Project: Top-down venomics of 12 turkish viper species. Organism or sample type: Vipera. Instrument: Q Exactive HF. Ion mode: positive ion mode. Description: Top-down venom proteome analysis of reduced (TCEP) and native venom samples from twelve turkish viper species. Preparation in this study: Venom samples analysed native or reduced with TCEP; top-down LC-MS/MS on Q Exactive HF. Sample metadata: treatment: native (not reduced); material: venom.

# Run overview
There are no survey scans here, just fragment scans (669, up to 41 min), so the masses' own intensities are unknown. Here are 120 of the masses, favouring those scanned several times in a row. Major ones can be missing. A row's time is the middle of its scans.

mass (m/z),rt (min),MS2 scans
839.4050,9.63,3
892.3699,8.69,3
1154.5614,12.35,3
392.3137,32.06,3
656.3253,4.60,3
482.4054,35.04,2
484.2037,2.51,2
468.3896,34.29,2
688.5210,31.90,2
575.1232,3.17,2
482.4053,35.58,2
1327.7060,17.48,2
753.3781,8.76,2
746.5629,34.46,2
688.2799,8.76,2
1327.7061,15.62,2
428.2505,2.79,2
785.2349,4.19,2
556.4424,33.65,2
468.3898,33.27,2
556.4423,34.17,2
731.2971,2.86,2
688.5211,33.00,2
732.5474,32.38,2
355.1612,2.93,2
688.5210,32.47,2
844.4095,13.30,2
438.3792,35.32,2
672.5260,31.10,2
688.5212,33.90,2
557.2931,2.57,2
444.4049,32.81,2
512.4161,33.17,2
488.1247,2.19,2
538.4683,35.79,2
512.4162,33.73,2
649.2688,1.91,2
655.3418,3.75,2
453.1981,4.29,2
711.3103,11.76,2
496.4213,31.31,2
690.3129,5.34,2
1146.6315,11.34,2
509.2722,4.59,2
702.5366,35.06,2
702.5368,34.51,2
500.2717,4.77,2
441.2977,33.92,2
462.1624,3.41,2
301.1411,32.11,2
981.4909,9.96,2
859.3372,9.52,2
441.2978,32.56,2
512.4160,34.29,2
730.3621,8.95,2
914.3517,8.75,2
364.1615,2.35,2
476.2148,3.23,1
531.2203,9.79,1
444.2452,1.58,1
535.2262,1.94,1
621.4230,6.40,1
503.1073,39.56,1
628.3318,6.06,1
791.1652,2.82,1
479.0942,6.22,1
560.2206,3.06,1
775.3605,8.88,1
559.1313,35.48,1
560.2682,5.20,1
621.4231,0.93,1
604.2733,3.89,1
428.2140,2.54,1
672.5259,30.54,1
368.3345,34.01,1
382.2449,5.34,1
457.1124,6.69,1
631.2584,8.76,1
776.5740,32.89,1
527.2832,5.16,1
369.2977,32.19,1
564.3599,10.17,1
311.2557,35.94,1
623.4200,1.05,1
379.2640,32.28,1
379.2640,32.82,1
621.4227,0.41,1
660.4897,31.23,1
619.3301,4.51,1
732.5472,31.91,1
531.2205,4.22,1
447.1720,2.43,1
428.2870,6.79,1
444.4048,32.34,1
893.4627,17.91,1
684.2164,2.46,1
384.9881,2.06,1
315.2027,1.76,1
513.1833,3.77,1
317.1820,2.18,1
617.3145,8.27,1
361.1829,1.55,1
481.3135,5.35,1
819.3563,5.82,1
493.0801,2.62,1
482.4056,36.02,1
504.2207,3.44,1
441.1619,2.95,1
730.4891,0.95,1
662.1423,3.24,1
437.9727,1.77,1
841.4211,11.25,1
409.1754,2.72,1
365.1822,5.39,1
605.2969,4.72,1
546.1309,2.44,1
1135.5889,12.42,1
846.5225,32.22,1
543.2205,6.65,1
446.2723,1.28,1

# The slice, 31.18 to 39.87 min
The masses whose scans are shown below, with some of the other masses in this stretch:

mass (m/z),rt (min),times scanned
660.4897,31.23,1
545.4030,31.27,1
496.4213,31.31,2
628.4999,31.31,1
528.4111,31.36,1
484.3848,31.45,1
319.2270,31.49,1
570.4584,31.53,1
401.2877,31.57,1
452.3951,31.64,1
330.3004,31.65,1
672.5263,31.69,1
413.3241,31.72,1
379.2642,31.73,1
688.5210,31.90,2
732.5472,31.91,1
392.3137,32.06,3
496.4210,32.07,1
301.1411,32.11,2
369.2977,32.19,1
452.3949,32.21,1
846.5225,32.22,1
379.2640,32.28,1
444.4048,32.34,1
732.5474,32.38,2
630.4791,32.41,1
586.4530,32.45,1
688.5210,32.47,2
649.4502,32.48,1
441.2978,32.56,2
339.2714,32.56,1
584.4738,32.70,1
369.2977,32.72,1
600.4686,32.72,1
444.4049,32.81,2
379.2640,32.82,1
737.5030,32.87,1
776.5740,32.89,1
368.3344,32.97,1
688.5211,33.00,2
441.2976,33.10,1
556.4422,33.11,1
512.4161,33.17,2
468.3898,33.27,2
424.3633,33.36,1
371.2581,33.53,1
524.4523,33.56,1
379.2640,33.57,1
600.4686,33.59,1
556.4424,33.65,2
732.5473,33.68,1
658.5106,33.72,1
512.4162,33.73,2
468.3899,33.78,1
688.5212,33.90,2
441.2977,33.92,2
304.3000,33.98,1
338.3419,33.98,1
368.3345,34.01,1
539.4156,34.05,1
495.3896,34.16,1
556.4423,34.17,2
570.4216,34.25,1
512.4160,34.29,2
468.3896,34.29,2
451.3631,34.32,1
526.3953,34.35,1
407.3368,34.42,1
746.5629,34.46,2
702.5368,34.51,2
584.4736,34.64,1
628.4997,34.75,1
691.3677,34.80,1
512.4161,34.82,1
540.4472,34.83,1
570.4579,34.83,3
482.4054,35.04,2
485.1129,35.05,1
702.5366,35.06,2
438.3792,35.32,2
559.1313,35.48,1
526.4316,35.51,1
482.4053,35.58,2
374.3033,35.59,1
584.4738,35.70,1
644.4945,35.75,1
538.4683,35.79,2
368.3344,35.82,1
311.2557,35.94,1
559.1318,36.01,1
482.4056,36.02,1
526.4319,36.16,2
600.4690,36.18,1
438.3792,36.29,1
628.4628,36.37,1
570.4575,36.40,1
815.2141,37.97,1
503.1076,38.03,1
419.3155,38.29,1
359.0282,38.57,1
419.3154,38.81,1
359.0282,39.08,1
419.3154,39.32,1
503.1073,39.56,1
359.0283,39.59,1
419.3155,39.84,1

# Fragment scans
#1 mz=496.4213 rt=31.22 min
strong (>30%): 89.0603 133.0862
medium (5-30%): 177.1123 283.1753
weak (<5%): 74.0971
Ion C26H58NO7+, likely [M+NH4]+ of C26H54O7; structure open. (p = 0.90). Class: Organooxygen compounds.
Annotated peaks: m/z 283.1753 C12H27O7+

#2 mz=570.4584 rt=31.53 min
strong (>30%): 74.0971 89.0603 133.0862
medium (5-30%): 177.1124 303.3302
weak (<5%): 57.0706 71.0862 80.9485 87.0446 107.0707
Ion formula probably C29H64NO9+. (p = 0.83). Class: Organooxygen compounds.
Annotated peaks: m/z 177.1124 C8H17O4+ | m/z 133.0862 C6H13O3+ | m/z 89.0603 C4H9O2+ | m/z 87.0446 C4H7O2+

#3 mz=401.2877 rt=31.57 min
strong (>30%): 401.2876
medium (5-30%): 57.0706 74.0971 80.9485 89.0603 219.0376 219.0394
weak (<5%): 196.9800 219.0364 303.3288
Fragments with one fitting formula: 89.0603 C4H9O2+, 74.0971 C4H12N+. No confident formula. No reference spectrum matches.

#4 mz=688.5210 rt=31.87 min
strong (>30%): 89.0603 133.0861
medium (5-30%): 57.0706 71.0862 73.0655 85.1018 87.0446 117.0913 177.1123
Ion C34H74NO12+, likely [M+NH4]+ of C34H70O12; structure open. (p = 0.96). Class: Organooxygen compounds.
Candidates for C34H70O12 [M+NH4]+, with the chance of each: CCCCCCCCCCCCOCCOCCOCCOCCOCCOCCOCCOCCOCCOCCOCCO, p=52% | none of these, p=48%
Annotated peaks: m/z 177.1123 C8H17O4+ | m/z 133.0861 C6H13O3+ | m/z 117.0913 C6H13O2+ | m/z 89.0603 C4H9O2+ | m/z 87.0446 C4H7O2+ | m/z 85.1018 C6H13+ | m/z 73.0655 C4H9O+ | m/z 71.0862 C5H11+ | m/z 57.0706 C4H9+

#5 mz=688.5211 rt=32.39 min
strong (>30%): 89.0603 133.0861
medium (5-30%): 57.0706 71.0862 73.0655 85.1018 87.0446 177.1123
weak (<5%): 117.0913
Ion C34H74NO12+, likely [M+NH4]+ of C34H70O12; structure open. (p = 0.96).
Candidates for C34H70O12 [M+NH4]+, with the chance of each: CCCCCCCCCCCCOCCOCCOCCOCCOCCOCCOCCOCCOCCOCCOCCO, p=52% | none of these, p=48%
Annotated peaks: m/z 177.1123 C8H17O4+ | m/z 133.0861 C6H13O3+ | m/z 117.0913 C6H13O2+ | m/z 89.0603 C4H9O2+ | m/z 87.0446 C4H7O2+ | m/z 85.1018 C6H13+ | m/z 73.0655 C4H9O+ | m/z 71.0862 C5H11+ | m/z 57.0706 C4H9+

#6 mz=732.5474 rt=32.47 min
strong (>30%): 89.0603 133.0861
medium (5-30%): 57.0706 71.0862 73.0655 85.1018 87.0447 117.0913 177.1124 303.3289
Ion C36H78NO13+, likely [M+NH4]+ of C36H74O13; structure open. (p = 0.97). Class: Organooxygen compounds.
Candidates for C36H74O13 [M+NH4]+, with the chance of each: CCCCCCCCCCCCOCCOCCOCCOCCOCCOCCOCCOCCOCCOCCOCCOCCO, p=55% | none of these, p=45%
Annotated peaks: m/z 177.1124 C8H17O4+ | m/z 133.0861 C6H13O3+ | m/z 117.0913 C6H13O2+ | m/z 89.0603 C4H9O2+ | m/z 87.0447 C4H7O2+ | m/z 85.1018 C6H13+ | m/z 73.0655 C4H9O+ | m/z 71.0862 C5H11+ | m/z 57.0706 C4H9+

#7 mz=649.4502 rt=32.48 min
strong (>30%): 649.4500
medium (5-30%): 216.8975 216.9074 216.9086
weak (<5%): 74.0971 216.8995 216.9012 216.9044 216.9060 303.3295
The ion is C32H66NaO11+. Another ion of the same compound would help confirm this.

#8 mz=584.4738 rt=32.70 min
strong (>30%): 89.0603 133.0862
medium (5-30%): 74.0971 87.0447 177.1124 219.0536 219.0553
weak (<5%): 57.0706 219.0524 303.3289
[M+NH4]+ of C30H62O9; a weak lead is CCCCCCCCCCCCCCOCCOCCOCCOCCOCCOCCOCCOCCO or something close to it. (p = 0.52). Class: Organooxygen compounds.
Candidates for C30H62O9 [M+NH4]+, with the chance of each: CCCCCCCCCCCCCCOCCOCCOCCOCCOCCOCCOCCOCCO, p=37% | none of these, p=63%
Annotated peaks: m/z 177.1124 C8H17O4+ | m/z 133.0862 C6H13O3+ | m/z 89.0603 C4H9O2+ | m/z 87.0447 C4H7O2+ | m/z 57.0706 C4H9+

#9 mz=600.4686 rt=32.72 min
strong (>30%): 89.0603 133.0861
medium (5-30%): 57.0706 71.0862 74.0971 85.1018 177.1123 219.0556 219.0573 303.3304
Polidocanol, CCCCCCCCCCCCOCCOCCOCCOCCOCCOCCOCCOCCOCCO or a close isomer (C30H62O10, [M+NH4]+). (p = 0.93).
Candidates for C30H62O10 [M+NH4]+, with the chance of each: Polidocanol, CCCCCCCCCCCCOCCOCCOCCOCCOCCOCCOCCOCCOCCO, p=42% | none of these, p=58%
Annotated peaks: m/z 177.1123 C8H17O4+ | m/z 133.0861 C6H13O3+ | m/z 89.0603 C4H9O2+ | m/z 85.1018 C6H13+ | m/z 71.0862 C5H11+ | m/z 57.0706 C4H9+

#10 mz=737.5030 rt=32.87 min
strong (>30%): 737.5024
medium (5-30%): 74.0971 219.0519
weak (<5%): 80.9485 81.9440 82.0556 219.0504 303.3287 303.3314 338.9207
The ion is C36H74NaO13+. Another ion of the same compound would help confirm this.

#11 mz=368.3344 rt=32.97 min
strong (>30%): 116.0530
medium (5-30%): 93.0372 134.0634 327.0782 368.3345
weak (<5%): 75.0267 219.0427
Candidate ion formulas, none certain: C23H46NS+, score 0.11. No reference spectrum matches.

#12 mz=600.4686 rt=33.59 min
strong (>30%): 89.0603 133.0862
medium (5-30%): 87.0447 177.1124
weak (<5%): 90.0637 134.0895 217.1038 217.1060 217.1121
Polidocanol, CCCCCCCCCCCCOCCOCCOCCOCCOCCOCCOCCOCCOCCO or a close isomer (C30H62O10, [M+NH4]+). (p = 0.97). Class: Organooxygen compounds.
Candidates for C30H62O10 [M+NH4]+, with the chance of each: Polidocanol, CCCCCCCCCCCCOCCOCCOCCOCCOCCOCCOCCOCCOCCO, p=43% | none of these, p=57%
Annotated peaks: m/z 177.1124 C8H17O4+ | m/z 133.0862 C6H13O3+ | m/z 89.0603 C4H9O2+ | m/z 87.0447 C4H7O2+

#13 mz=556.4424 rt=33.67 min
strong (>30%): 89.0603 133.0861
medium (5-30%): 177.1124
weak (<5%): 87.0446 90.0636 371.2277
Ion C28H62NO9+, likely [M+NH4]+ of C28H58O9; structure open. (p = 0.96). Class: Organooxygen compounds.
Candidates for C28H58O9 [M+NH4]+, with the chance of each: Octaethylene glycol monododecyl ether, CCCCCCCCCCCCOCCOCCOCCOCCOCCOCCOCCOCCO, p=61% | none of these, p=39%
Annotated peaks: m/z 177.1124 C8H17O4+ | m/z 133.0861 C6H13O3+ | m/z 89.0603 C4H9O2+

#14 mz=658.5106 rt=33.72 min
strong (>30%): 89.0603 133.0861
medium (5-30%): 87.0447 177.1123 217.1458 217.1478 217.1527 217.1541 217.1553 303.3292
The ion is C33H72NO11+. (p = 0.97). Class: Organooxygen compounds.
Annotated peaks: m/z 217.1458 C14H19NO+• | m/z 177.1123 C8H17O4+ | m/z 133.0861 C6H13O3+ | m/z 89.0603 C4H9O2+ | m/z 87.0447 C4H7O2+

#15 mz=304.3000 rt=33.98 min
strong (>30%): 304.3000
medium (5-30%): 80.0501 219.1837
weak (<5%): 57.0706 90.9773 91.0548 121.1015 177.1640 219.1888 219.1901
The ion is C21H38N+. (p = 0.99). Class: Pyridines and derivatives.
Annotated peaks: m/z 304.3000 C21H38N+ (precursor) | m/z 177.1640 C13H21+ | m/z 121.1015 C9H13+ | m/z 91.0548 C7H7+ | m/z 80.0501 C5H6N+ | m/z 57.0706 C4H9+

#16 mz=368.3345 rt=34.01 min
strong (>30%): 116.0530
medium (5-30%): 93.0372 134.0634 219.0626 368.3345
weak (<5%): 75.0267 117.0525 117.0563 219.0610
Candidate ion formulas, none certain: C23H46NS+, score 0.20. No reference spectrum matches.

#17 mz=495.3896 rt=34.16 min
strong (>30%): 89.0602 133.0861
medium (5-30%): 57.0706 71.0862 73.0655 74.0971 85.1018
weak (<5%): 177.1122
The ion is C26H55O8+. (p = 0.94).
Annotated peaks: m/z 177.1122 C8H17O4+ | m/z 133.0861 C6H13O3+ | m/z 89.0602 C4H9O2+ | m/z 85.1018 C6H13+ | m/z 73.0655 C4H9O+ | m/z 71.0862 C5H11+ | m/z 57.0706 C4H9+

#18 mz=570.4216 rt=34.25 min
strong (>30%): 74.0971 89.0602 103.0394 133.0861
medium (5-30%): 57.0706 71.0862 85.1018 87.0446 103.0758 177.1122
The ion is C28H60NO10+. (p = 1.00). Class: Carboxylic acids and derivatives.
Annotated peaks: m/z 177.1122 C8H17O4+ | m/z 133.0861 C6H13O3+ | m/z 103.0758 C5H11O2+ | m/z 103.0394 C4H7O3+ | m/z 89.0602 C4H9O2+ | m/z 87.0446 C4H7O2+ | m/z 85.1018 C6H13+ | m/z 71.0862 C5H11+ | m/z 57.0706 C4H9+

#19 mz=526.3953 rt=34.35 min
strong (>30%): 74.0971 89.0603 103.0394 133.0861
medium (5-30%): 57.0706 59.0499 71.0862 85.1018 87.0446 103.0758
The ion is C26H56NO9+. (p = 0.96).
Annotated peaks: m/z 133.0861 C6H13O3+ | m/z 103.0758 C5H11O2+ | m/z 103.0394 C4H7O3+ | m/z 89.0603 C4H9O2+ | m/z 87.0446 C4H7O2+ | m/z 85.1018 C6H13+ | m/z 71.0862 C5H11+ | m/z 59.0499 C3H7O+ | m/z 57.0706 C4H9+

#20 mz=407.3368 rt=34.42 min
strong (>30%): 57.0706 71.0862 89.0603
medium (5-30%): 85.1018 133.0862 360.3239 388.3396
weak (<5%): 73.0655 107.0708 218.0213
[M+H]+ of C22H46O6; probably Laureth-5, CCCCCCCCCCCCOCCOCCOCCOCCOCCO or a near isomer. (p = 0.80). Class: Organooxygen compounds.
Annotated peaks: m/z 107.0708 C4H11O3+ | m/z 85.1018 C6H13+ | m/z 73.0655 C4H9O+ | m/z 71.0862 C5H11+ | m/z 57.0706 C4H9+

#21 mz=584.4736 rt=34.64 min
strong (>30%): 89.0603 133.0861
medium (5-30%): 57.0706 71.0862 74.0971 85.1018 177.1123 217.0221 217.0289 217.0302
Ion C30H66NO9+, likely [M+NH4]+ of C30H62O9; structure open. (p = 0.97). Class: Organooxygen compounds.
Candidates for C30H62O9 [M+NH4]+, with the chance of each: CCCCCCCCCCCCCCOCCOCCOCCOCCOCCOCCOCCOCCO, p=52% | none of these, p=48%
Annotated peaks: m/z 177.1123 C8H17O4+ | m/z 133.0861 C6H13O3+ | m/z 89.0603 C4H9O2+ | m/z 85.1018 C6H13+ | m/z 71.0862 C5H11+ | m/z 57.0706 C4H9+

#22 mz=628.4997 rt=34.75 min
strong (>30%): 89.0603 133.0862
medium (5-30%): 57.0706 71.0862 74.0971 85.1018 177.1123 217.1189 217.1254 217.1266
The ion is C32H70NO10+. (p = 0.99). Class: Organooxygen compounds.
Annotated peaks: m/z 177.1123 C8H17O4+ | m/z 133.0862 C6H13O3+ | m/z 89.0603 C4H9O2+ | m/z 85.1018 C6H13+ | m/z 71.0862 C5H11+ | m/z 57.0706 C4H9+

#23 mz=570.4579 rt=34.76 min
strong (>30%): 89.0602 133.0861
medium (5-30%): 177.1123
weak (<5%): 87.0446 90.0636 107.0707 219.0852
Ion C29H64NO9+, likely [M+NH4]+ of C29H60O9; structure open. (p = 0.95). Class: Organooxygen compounds.
Candidates for C29H60O9 [M+NH4]+, with the chance of each: CCCCCCCCCCCC(C)OCCOCCOCCOCCOCCOCCOCCOCCO, p=26% | CCCCCCCCCCCCCOCCOCCOCCOCCOCCOCCOCCOCCO, p=14% | CCCCCCCCCCC(CC)OCCOCCOCCOCCOCCOCCOCCOCCO (in silico), p=4% | CCCCCCC(CCCCCC)OCCOCCOCCOCCOCCOCCOCCOCCO (in silico), p=3% | none of these, p=53%
Annotated peaks: m/z 177.1123 C8H17O4+ | m/z 133.0861 C6H13O3+ | m/z 89.0602 C4H9O2+ | m/z 87.0446 C4H7O2+

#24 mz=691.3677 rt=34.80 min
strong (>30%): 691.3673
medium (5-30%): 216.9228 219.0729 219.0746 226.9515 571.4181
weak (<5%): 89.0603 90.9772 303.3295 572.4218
Fragments with one fitting formula: 89.0603 C4H9O2+. No confident formula. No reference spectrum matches.

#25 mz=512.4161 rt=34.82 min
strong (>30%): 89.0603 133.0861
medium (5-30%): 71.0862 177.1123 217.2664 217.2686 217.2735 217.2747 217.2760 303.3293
[M+NH4]+ of C26H54O8; a weak lead is Dodecylheptaglycol, CCCCCCCCCCCCOCCOCCOCCOCCOCCOCCOCCO or something close to it. (p = 0.69).
Annotated peaks: m/z 177.1123 C8H17O4+ | m/z 133.0861 C6H13O3+ | m/z 89.0603 C4H9O2+ | m/z 71.0862 C5H11+

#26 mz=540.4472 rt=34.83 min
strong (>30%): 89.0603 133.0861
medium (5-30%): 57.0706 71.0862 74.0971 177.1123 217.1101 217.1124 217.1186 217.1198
Ion C28H62NO8+, likely [M+NH4]+ of C28H58O8; structure open. (p = 0.89). Class: Organooxygen compounds.
Candidates for C28H58O8 [M+NH4]+, with the chance of each: CCCCCCCCCCCCCCOCCOCCOCCOCCOCCOCCOCCO, p=21% | CCCCCCCCCCCCC(C)OCCOCCOCCOCCOCCOCCOCCO (in silico), p=8% | none of these, p=71%
Annotated peaks: m/z 71.0862 C5H11+ | m/z 57.0706 C4H9+

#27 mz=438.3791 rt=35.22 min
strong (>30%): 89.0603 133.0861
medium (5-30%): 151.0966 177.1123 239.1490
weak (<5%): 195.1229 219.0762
Ion C23H52NO6+, likely [M+NH4]+ of C23H48O6; structure open. (p = 0.90). Class: Organooxygen compounds.
Candidates for C23H48O6 [M+NH4]+, with the chance of each: 2-[2-[2-[2-(2-tridecoxyethoxy)ethoxy]ethoxy]ethoxy]ethanol, CCCCCCCCCCCCCOCCOCCOCCOCCOCCO, p=13% | CCCCCCCCCCCC(C)OCCOCCOCCOCCOCCO (in silico), p=8% | CCCCCCCC(CCCCC)OCCOCCOCCOCCOCCO, p=3% | none of these, p=76%
Annotated peaks: m/z 239.1490 C10H23O6+ | m/z 151.0966 C6H15O4+

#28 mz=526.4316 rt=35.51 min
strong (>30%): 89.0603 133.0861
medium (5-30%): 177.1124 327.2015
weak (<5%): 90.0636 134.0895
Ion C27H60NO8+, likely [M+NH4]+ of C27H56O8; structure open. (p = 0.98). Class: Organooxygen compounds.
Candidates for C27H56O8 [M+NH4]+, with the chance of each: CCCCCCCCCCCCCOCCOCCOCCOCCOCCOCCOCCO, p=19% | CCCCCCCCCCCC(C)OCCOCCOCCOCCOCCOCCOCCO (in silico), p=10% | none of these, p=71%
Annotated peaks: m/z 327.2015 C14H31O8+

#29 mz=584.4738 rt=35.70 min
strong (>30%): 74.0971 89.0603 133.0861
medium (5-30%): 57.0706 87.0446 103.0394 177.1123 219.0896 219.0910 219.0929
The ion is C30H66NO9+. (p = 0.97). Class: Organooxygen compounds.
Annotated peaks: m/z 177.1123 C8H17O4+ | m/z 133.0861 C6H13O3+ | m/z 103.0394 C4H7O3+ | m/z 89.0603 C4H9O2+ | m/z 87.0446 C4H7O2+ | m/z 57.0706 C4H9+

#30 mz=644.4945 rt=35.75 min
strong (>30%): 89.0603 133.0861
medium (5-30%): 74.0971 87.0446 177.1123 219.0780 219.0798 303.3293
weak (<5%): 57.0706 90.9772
[M+NH4]+ of C32H66O11; a weak lead is CCCCCCCCCCCCOCCOCCOCCOCCOCCOCCOCCOCCOCCOCCO or something close to it. (p = 0.51). Class: Organooxygen compounds.
Candidates for C32H66O11 [M+NH4]+, with the chance of each: CCCCCCCCCCCCOCCOCCOCCOCCOCCOCCOCCOCCOCCOCCO, p=36% | none of these, p=64%
Annotated peaks: m/z 177.1123 C8H17O4+ | m/z 133.0861 C6H13O3+ | m/z 89.0603 C4H9O2+ | m/z 87.0446 C4H7O2+ | m/z 57.0706 C4H9+

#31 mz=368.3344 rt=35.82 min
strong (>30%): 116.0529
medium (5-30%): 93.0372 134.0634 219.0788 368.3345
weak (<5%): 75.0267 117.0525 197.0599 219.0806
Candidate ion formulas, none certain: C23H46NS+, score 0.13. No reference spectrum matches.

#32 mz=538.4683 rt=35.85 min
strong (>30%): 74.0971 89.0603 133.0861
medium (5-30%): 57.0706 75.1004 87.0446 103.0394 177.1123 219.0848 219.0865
Ion formula probably C29H64NO7+. The call may need more than this one scan. (p = 0.62).
Annotated peaks: m/z 103.0394 C4H7O3+ | m/z 87.0446 C4H7O2+ | m/z 57.0706 C4H9+

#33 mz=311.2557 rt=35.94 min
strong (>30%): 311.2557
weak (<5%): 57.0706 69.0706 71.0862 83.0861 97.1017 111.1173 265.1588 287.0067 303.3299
Fragments with one fitting formula: 111.1173 C8H15+, 97.1017 C7H13+, 83.0861 C6H11+, 71.0862 C5H11+. No confident formula. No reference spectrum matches.

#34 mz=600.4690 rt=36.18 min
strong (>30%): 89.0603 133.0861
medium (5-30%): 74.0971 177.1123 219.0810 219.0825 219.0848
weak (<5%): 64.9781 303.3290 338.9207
Polidocanol, CCCCCCCCCCCCOCCOCCOCCOCCOCCOCCOCCOCCOCCO or a close isomer (C30H62O10, [M+NH4]+). (p = 0.94). Class: Organooxygen compounds.
Candidates for C30H62O10 [M+NH4]+, with the chance of each: Polidocanol, CCCCCCCCCCCCOCCOCCOCCOCCOCCOCCOCCOCCOCCO, p=42% | none of these, p=58%
Annotated peaks: m/z 177.1123 C8H17O4+ | m/z 133.0861 C6H13O3+ | m/z 89.0603 C4H9O2+

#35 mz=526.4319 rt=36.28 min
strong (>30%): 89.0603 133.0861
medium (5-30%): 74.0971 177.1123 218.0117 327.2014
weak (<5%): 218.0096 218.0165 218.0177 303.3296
Ion C27H60NO8+, likely [M+NH4]+ of C27H56O8; structure open. (p = 0.95). Class: Organooxygen compounds.
Candidates for C27H56O8 [M+NH4]+, with the chance of each: CCCCCCCCCCCCCOCCOCCOCCOCCOCCOCCOCCO, p=19% | CCCCCCCCCCCC(C)OCCOCCOCCOCCOCCOCCOCCO (in silico), p=10% | none of these, p=71%
Annotated peaks: m/z 327.2014 C14H31O8+

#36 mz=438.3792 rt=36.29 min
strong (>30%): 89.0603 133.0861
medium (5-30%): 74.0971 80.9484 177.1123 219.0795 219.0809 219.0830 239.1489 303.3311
Ion C23H52NO6+, likely [M+NH4]+ of C23H48O6; structure open. (p = 0.86).
Candidates for C23H48O6 [M+NH4]+, with the chance of each: 2-[2-[2-[2-(2-tridecoxyethoxy)ethoxy]ethoxy]ethoxy]ethanol, CCCCCCCCCCCCCOCCOCCOCCOCCOCCO, p=13% | CCCCCCCCCCCC(C)OCCOCCOCCOCCOCCO (in silico), p=8% | CCCCCCCC(CCCCC)OCCOCCOCCOCCOCCO, p=3% | none of these, p=76%
Annotated peaks: m/z 239.1489 C10H23O6+

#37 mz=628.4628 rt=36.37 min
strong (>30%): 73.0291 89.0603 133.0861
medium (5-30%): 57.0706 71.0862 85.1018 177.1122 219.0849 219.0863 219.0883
Ion C31H66NO11+, likely [M+NH4]+ of C31H62O11; structure open. (p = 0.94).
Annotated peaks: m/z 219.0863 C9H15O6+ | m/z 177.1122 C8H17O4+ | m/z 133.0861 C6H13O3+ | m/z 89.0603 C4H9O2+ | m/z 85.1018 C6H13+ | m/z 73.0291 C3H5O2+ | m/z 71.0862 C5H11+ | m/z 57.0706 C4H9+

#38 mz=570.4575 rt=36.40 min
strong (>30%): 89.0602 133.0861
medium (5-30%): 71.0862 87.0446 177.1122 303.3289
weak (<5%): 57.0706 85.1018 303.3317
Ion C29H64NO9+, likely [M+NH4]+ of C29H60O9; structure open. (p = 0.94). Class: Organooxygen compounds.
Candidates for C29H60O9 [M+NH4]+, with the chance of each: CCCCCCCCCCCC(C)OCCOCCOCCOCCOCCOCCOCCOCCO, p=26% | CCCCCCCCCCCCCOCCOCCOCCOCCOCCOCCOCCOCCO, p=14% | CCCCCCCCCCC(CC)OCCOCCOCCOCCOCCOCCOCCOCCO (in silico), p=4% | CCCCCCC(CCCCCC)OCCOCCOCCOCCOCCOCCOCCOCCO (in silico), p=3% | none of these, p=53%
Annotated peaks: m/z 177.1122 C8H17O4+ | m/z 133.0861 C6H13O3+ | m/z 89.0602 C4H9O2+ | m/z 87.0446 C4H7O2+ | m/z 71.0862 C5H11+ | m/z 57.0706 C4H9+

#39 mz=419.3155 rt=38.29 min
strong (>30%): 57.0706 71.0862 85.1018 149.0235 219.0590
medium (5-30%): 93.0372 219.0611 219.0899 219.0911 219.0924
Ion C26H43O4+, likely [M+H]+ of C26H42O4; structure open. (p = 0.94). Class: Benzene and substituted derivatives.
Candidates for C26H42O4 [M+H]+, with the chance of each: Maxacalcitol, C=C1C(=CC=C2CCCC3(C)C2CCC3C(C)OCCC(C)(C)O)CC(O)CC1O, p=34% | Diisononyl phthalate, CC(C)CCCCCCOC(=O)c1ccccc1C(=O)OCCCCCCC(C)C, p=13% | Octyl decyl phthalate, CCCCCCCCCCOC(=O)c1ccccc1C(=O)OCCCCCCCC, p=9% | Dinonyl phthalate, CCCCCCCCCOC(=O)c1ccccc1C(=O)OCCCCCCCCC, p=3% | none of these, p=41%
Annotated peaks: m/z 149.0235 C8H5O3+ | m/z 85.1018 C6H13+ | m/z 71.0862 C5H11+ | m/z 57.0706 C4H9+

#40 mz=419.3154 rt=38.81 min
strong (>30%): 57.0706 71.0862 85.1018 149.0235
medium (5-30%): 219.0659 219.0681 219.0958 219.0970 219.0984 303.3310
Ion C26H43O4+, likely [M+H]+ of C26H42O4; structure open. (p = 0.99). Class: Benzene and substituted derivatives.
Candidates for C26H42O4 [M+H]+, with the chance of each: Maxacalcitol, C=C1C(=CC=C2CCCC3(C)C2CCC3C(C)OCCC(C)(C)O)CC(O)CC1O, p=34% | Diisononyl phthalate, CC(C)CCCCCCOC(=O)c1ccccc1C(=O)OCCCCCCC(C)C, p=12% | Octyl decyl phthalate, CCCCCCCCCCOC(=O)c1ccccc1C(=O)OCCCCCCCC, p=7% | Dinonyl phthalate, CCCCCCCCCOC(=O)c1ccccc1C(=O)OCCCCCCCCC, p=4% | none of these, p=43%
Annotated peaks: m/z 149.0235 C8H5O3+ | m/z 85.1018 C6H13+ | m/z 71.0862 C5H11+ | m/z 57.0706 C4H9+

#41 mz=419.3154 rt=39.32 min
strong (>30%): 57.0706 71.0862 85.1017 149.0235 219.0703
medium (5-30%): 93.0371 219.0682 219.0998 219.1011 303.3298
Ion C26H43O4+, likely [M+H]+ of C26H42O4; structure open. (p = 1.00). Class: Benzene and substituted derivatives.
Candidates for C26H42O4 [M+H]+, with the chance of each: Maxacalcitol, C=C1C(=CC=C2CCCC3(C)C2CCC3C(C)OCCC(C)(C)O)CC(O)CC1O, p=34% | Diisononyl phthalate, CC(C)CCCCCCOC(=O)c1ccccc1C(=O)OCCCCCCC(C)C, p=13% | Octyl decyl phthalate, CCCCCCCCCCOC(=O)c1ccccc1C(=O)OCCCCCCCC, p=9% | Dinonyl phthalate, CCCCCCCCCOC(=O)c1ccccc1C(=O)OCCCCCCCCC, p=4% | none of these, p=40%
Annotated peaks: m/z 219.1011 C13H15O3+ | m/z 149.0235 C8H5O3+ | m/z 85.1017 C6H13+ | m/z 71.0862 C5H11+ | m/z 57.0706 C4H9+

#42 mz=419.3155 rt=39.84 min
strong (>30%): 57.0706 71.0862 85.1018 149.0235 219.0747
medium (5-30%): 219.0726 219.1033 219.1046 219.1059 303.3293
Ion C26H43O4+, likely [M+H]+ of C26H42O4; structure open. (p = 0.97). Class: Benzene and substituted derivatives.
Annotated peaks: m/z 149.0235 C8H5O3+ | m/z 85.1018 C6H13+ | m/z 71.0862 C5H11+ | m/z 57.0706 C4H9+

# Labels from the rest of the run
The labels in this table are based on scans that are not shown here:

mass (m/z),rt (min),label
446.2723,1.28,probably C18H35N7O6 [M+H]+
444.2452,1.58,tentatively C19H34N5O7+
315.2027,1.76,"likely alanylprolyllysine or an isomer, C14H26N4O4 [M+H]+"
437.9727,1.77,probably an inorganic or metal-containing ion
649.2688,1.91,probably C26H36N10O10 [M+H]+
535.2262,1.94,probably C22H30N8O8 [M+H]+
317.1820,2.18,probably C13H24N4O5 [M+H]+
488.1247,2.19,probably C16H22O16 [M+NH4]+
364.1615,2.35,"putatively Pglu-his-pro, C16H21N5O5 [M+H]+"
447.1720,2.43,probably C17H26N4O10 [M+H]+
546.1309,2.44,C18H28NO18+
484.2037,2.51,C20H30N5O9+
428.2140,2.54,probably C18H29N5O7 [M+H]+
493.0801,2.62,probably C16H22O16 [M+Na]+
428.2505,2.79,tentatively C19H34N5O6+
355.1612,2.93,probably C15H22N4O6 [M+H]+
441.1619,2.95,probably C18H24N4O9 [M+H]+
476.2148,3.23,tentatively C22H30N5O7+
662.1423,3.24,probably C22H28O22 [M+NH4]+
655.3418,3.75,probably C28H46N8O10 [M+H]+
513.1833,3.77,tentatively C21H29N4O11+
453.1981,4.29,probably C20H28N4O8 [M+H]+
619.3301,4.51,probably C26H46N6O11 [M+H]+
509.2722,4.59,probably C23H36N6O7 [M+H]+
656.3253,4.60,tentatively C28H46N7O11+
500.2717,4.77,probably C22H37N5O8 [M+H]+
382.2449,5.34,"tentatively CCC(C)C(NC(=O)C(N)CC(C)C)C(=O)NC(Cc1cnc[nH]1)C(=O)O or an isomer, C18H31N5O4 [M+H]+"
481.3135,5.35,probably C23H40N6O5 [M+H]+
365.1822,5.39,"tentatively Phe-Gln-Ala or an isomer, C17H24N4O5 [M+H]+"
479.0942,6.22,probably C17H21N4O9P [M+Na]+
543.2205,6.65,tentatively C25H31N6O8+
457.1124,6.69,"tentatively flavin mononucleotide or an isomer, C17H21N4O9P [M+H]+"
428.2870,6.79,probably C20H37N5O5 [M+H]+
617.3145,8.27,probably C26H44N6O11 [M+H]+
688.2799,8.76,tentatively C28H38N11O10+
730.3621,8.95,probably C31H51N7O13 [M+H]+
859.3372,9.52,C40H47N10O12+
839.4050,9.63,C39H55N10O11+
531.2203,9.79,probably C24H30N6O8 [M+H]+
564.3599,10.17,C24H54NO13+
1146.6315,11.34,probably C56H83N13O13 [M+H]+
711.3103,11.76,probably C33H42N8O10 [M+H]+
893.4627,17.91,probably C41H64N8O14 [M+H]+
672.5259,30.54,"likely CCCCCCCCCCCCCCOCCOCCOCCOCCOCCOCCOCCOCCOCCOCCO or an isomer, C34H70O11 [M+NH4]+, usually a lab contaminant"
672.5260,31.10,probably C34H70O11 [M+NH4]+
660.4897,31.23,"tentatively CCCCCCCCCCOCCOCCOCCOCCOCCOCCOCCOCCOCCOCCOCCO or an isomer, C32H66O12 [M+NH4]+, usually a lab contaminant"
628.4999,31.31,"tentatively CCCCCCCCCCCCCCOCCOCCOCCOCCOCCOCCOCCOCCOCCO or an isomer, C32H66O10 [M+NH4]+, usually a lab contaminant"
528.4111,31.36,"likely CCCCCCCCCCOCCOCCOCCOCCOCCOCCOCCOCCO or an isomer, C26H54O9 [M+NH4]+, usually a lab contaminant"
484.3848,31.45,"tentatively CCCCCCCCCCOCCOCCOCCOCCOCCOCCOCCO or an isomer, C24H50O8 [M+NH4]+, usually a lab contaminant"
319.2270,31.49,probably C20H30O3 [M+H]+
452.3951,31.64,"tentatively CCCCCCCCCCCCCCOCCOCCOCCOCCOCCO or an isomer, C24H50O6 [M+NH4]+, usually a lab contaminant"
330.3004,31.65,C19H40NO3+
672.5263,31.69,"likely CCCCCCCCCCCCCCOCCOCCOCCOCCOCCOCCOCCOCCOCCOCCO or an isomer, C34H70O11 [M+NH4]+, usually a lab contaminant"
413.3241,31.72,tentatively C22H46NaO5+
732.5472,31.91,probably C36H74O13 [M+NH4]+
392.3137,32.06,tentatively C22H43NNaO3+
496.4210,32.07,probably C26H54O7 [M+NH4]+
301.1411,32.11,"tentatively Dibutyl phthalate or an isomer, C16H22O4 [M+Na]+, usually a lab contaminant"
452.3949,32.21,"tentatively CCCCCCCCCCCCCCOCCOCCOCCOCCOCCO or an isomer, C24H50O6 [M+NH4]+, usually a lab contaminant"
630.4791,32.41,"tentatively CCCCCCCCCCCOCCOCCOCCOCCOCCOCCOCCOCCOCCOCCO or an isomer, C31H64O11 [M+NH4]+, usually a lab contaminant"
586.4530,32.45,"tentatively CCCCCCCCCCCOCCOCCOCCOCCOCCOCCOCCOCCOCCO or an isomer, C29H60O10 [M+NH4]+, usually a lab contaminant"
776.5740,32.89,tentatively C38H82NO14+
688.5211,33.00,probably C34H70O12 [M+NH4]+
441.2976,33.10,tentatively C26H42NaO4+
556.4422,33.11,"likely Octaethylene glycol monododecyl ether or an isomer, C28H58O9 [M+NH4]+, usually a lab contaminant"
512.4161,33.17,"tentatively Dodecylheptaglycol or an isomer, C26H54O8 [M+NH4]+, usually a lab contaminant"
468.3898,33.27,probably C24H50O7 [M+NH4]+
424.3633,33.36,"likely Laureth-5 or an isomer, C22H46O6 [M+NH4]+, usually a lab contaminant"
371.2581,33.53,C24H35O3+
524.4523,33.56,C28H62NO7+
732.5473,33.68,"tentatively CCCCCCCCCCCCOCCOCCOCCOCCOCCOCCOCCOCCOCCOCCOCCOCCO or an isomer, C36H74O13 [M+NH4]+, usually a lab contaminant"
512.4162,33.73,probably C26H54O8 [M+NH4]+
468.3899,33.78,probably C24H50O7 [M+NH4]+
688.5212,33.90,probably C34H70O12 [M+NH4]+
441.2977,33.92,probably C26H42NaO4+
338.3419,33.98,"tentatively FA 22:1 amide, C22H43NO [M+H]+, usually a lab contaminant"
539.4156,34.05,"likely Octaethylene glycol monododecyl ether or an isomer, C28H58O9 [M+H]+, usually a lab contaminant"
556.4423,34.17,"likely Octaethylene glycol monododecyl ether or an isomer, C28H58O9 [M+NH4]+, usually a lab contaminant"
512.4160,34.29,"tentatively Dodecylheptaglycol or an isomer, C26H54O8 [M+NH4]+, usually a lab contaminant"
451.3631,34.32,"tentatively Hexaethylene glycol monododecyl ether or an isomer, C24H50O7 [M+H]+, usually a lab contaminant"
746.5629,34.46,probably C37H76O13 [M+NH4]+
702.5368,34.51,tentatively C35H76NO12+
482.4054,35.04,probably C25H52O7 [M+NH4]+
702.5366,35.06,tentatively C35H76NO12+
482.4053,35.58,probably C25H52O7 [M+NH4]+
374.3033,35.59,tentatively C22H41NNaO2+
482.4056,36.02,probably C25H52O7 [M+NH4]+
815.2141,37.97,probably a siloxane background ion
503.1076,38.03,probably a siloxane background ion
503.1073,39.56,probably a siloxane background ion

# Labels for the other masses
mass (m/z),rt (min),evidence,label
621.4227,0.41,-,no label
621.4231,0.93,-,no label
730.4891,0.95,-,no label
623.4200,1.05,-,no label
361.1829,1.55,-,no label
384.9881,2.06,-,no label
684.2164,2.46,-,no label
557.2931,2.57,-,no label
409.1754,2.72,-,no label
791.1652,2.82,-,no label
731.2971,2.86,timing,probably [2M+Na]+ of the molecule that gives 355.1612 (C15H22N4O6)
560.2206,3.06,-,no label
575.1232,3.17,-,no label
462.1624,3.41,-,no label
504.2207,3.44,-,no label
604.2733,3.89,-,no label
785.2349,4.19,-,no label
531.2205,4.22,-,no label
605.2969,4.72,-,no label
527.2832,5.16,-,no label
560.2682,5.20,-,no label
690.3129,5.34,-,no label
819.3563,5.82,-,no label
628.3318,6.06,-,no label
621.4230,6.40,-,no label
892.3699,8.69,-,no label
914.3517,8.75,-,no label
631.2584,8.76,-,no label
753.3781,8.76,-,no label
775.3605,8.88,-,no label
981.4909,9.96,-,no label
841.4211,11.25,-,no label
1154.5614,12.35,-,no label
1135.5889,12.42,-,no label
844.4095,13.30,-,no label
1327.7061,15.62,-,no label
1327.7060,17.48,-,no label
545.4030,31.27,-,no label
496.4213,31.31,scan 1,probably C26H54O7 [M+NH4]+
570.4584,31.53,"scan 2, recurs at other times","tentatively C29H64NO9+ (perhaps background, or a peak's tail)"
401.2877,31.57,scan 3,no label
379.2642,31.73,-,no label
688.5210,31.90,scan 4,probably C34H70O12 [M+NH4]+
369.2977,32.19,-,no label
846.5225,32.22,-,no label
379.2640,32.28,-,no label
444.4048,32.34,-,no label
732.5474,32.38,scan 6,probably C36H74O13 [M+NH4]+
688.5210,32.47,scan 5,probably C34H70O12 [M+NH4]+
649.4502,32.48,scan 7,probably C32H66NaO11+
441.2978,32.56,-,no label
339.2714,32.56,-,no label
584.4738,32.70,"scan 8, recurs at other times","tentatively CCCCCCCCCCCCCCOCCOCCOCCOCCOCCOCCOCCOCCO or an isomer, C30H62O9 [M+NH4]+, usually a lab contaminant (perhaps background, or a peak's tail)"
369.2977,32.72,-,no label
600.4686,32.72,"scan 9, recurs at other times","Polidocanol or an isomer, C30H62O10 [M+NH4]+, usually a lab contaminant (perhaps background, or a peak's tail)"
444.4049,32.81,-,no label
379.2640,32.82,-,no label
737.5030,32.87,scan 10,probably C36H74NaO13+
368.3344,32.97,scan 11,no label
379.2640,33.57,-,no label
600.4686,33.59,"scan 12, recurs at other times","Polidocanol or an isomer, C30H62O10 [M+NH4]+, usually a lab contaminant (perhaps background, or a peak's tail)"
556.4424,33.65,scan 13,probably C28H58O9 [M+NH4]+
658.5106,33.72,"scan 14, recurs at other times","C33H72NO11+ (perhaps background, or a peak's tail)"
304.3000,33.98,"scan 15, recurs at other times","C21H38N+ (perhaps background, or a peak's tail)"
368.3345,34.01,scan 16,no label
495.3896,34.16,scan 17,"C26H55O8+, in a PEG-type series, so probably a contaminant"
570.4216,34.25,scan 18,C28H60NO10+
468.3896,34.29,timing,"probably [M+NH4]+ of the molecule that gives 451.3631 (tentatively Hexaethylene glycol monododecyl ether or an isomer), usually a lab contaminant"
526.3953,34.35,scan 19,C26H56NO9+
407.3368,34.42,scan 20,"likely Laureth-5 or an isomer, C22H46O6 [M+H]+, usually a lab contaminant"
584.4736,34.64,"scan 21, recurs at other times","probably C30H62O9 [M+NH4]+ (perhaps background, or a peak's tail)"
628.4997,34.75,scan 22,C32H70NO10+
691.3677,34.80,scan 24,no label
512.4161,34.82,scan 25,"tentatively Dodecylheptaglycol or an isomer, C26H54O8 [M+NH4]+, usually a lab contaminant"
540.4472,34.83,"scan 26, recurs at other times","probably C28H58O8 [M+NH4]+ (perhaps background, or a peak's tail)"
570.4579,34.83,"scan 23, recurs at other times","probably C29H60O9 [M+NH4]+ (perhaps background, or a peak's tail)"
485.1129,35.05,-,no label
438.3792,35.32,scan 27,probably C23H48O6 [M+NH4]+
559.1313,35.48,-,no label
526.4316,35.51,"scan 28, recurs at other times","probably C27H56O8 [M+NH4]+ (perhaps background, or a peak's tail)"
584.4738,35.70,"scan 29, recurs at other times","C30H66NO9+ (perhaps background, or a peak's tail)"
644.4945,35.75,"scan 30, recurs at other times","tentatively CCCCCCCCCCCCOCCOCCOCCOCCOCCOCCOCCOCCOCCOCCO or an isomer, C32H66O11 [M+NH4]+, usually a lab contaminant (perhaps background, or a peak's tail)"
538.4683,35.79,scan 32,tentatively C29H64NO7+
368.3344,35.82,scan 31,no label
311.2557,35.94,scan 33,no label
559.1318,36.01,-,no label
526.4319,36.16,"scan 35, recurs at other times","probably C27H56O8 [M+NH4]+ (perhaps background, or a peak's tail)"
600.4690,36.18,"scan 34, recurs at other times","Polidocanol or an isomer, C30H62O10 [M+NH4]+, usually a lab contaminant (perhaps background, or a peak's tail)"
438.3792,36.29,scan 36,probably C23H48O6 [M+NH4]+
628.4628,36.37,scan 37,probably C31H62O11 [M+NH4]+
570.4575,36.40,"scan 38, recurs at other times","probably C29H60O9 [M+NH4]+ (perhaps background, or a peak's tail)"
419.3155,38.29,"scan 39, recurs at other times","probably C26H42O4 [M+H]+ (perhaps background, or a peak's tail)"
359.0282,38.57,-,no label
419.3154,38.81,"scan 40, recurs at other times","probably C26H42O4 [M+H]+ (perhaps background, or a peak's tail)"
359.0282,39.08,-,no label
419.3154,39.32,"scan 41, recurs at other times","probably C26H42O4 [M+H]+ (perhaps background, or a peak's tail)"
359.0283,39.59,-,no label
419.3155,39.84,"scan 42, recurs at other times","probably C26H42O4 [M+H]+ (perhaps background, or a peak's tail)"

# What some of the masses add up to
- At 2.93 min, 2 masses probably come from one molecule, C15H22N4O6: 355.1612 [M+H]+ and 731.2971 [2M+Na]+.
- At 34.32 min, 2 masses probably come from one molecule, tentatively Hexaethylene glycol monododecyl ether or an isomer (C24H50O7), usually a lab contaminant: 451.3631 [M+H]+ and 468.3896 [M+NH4]+.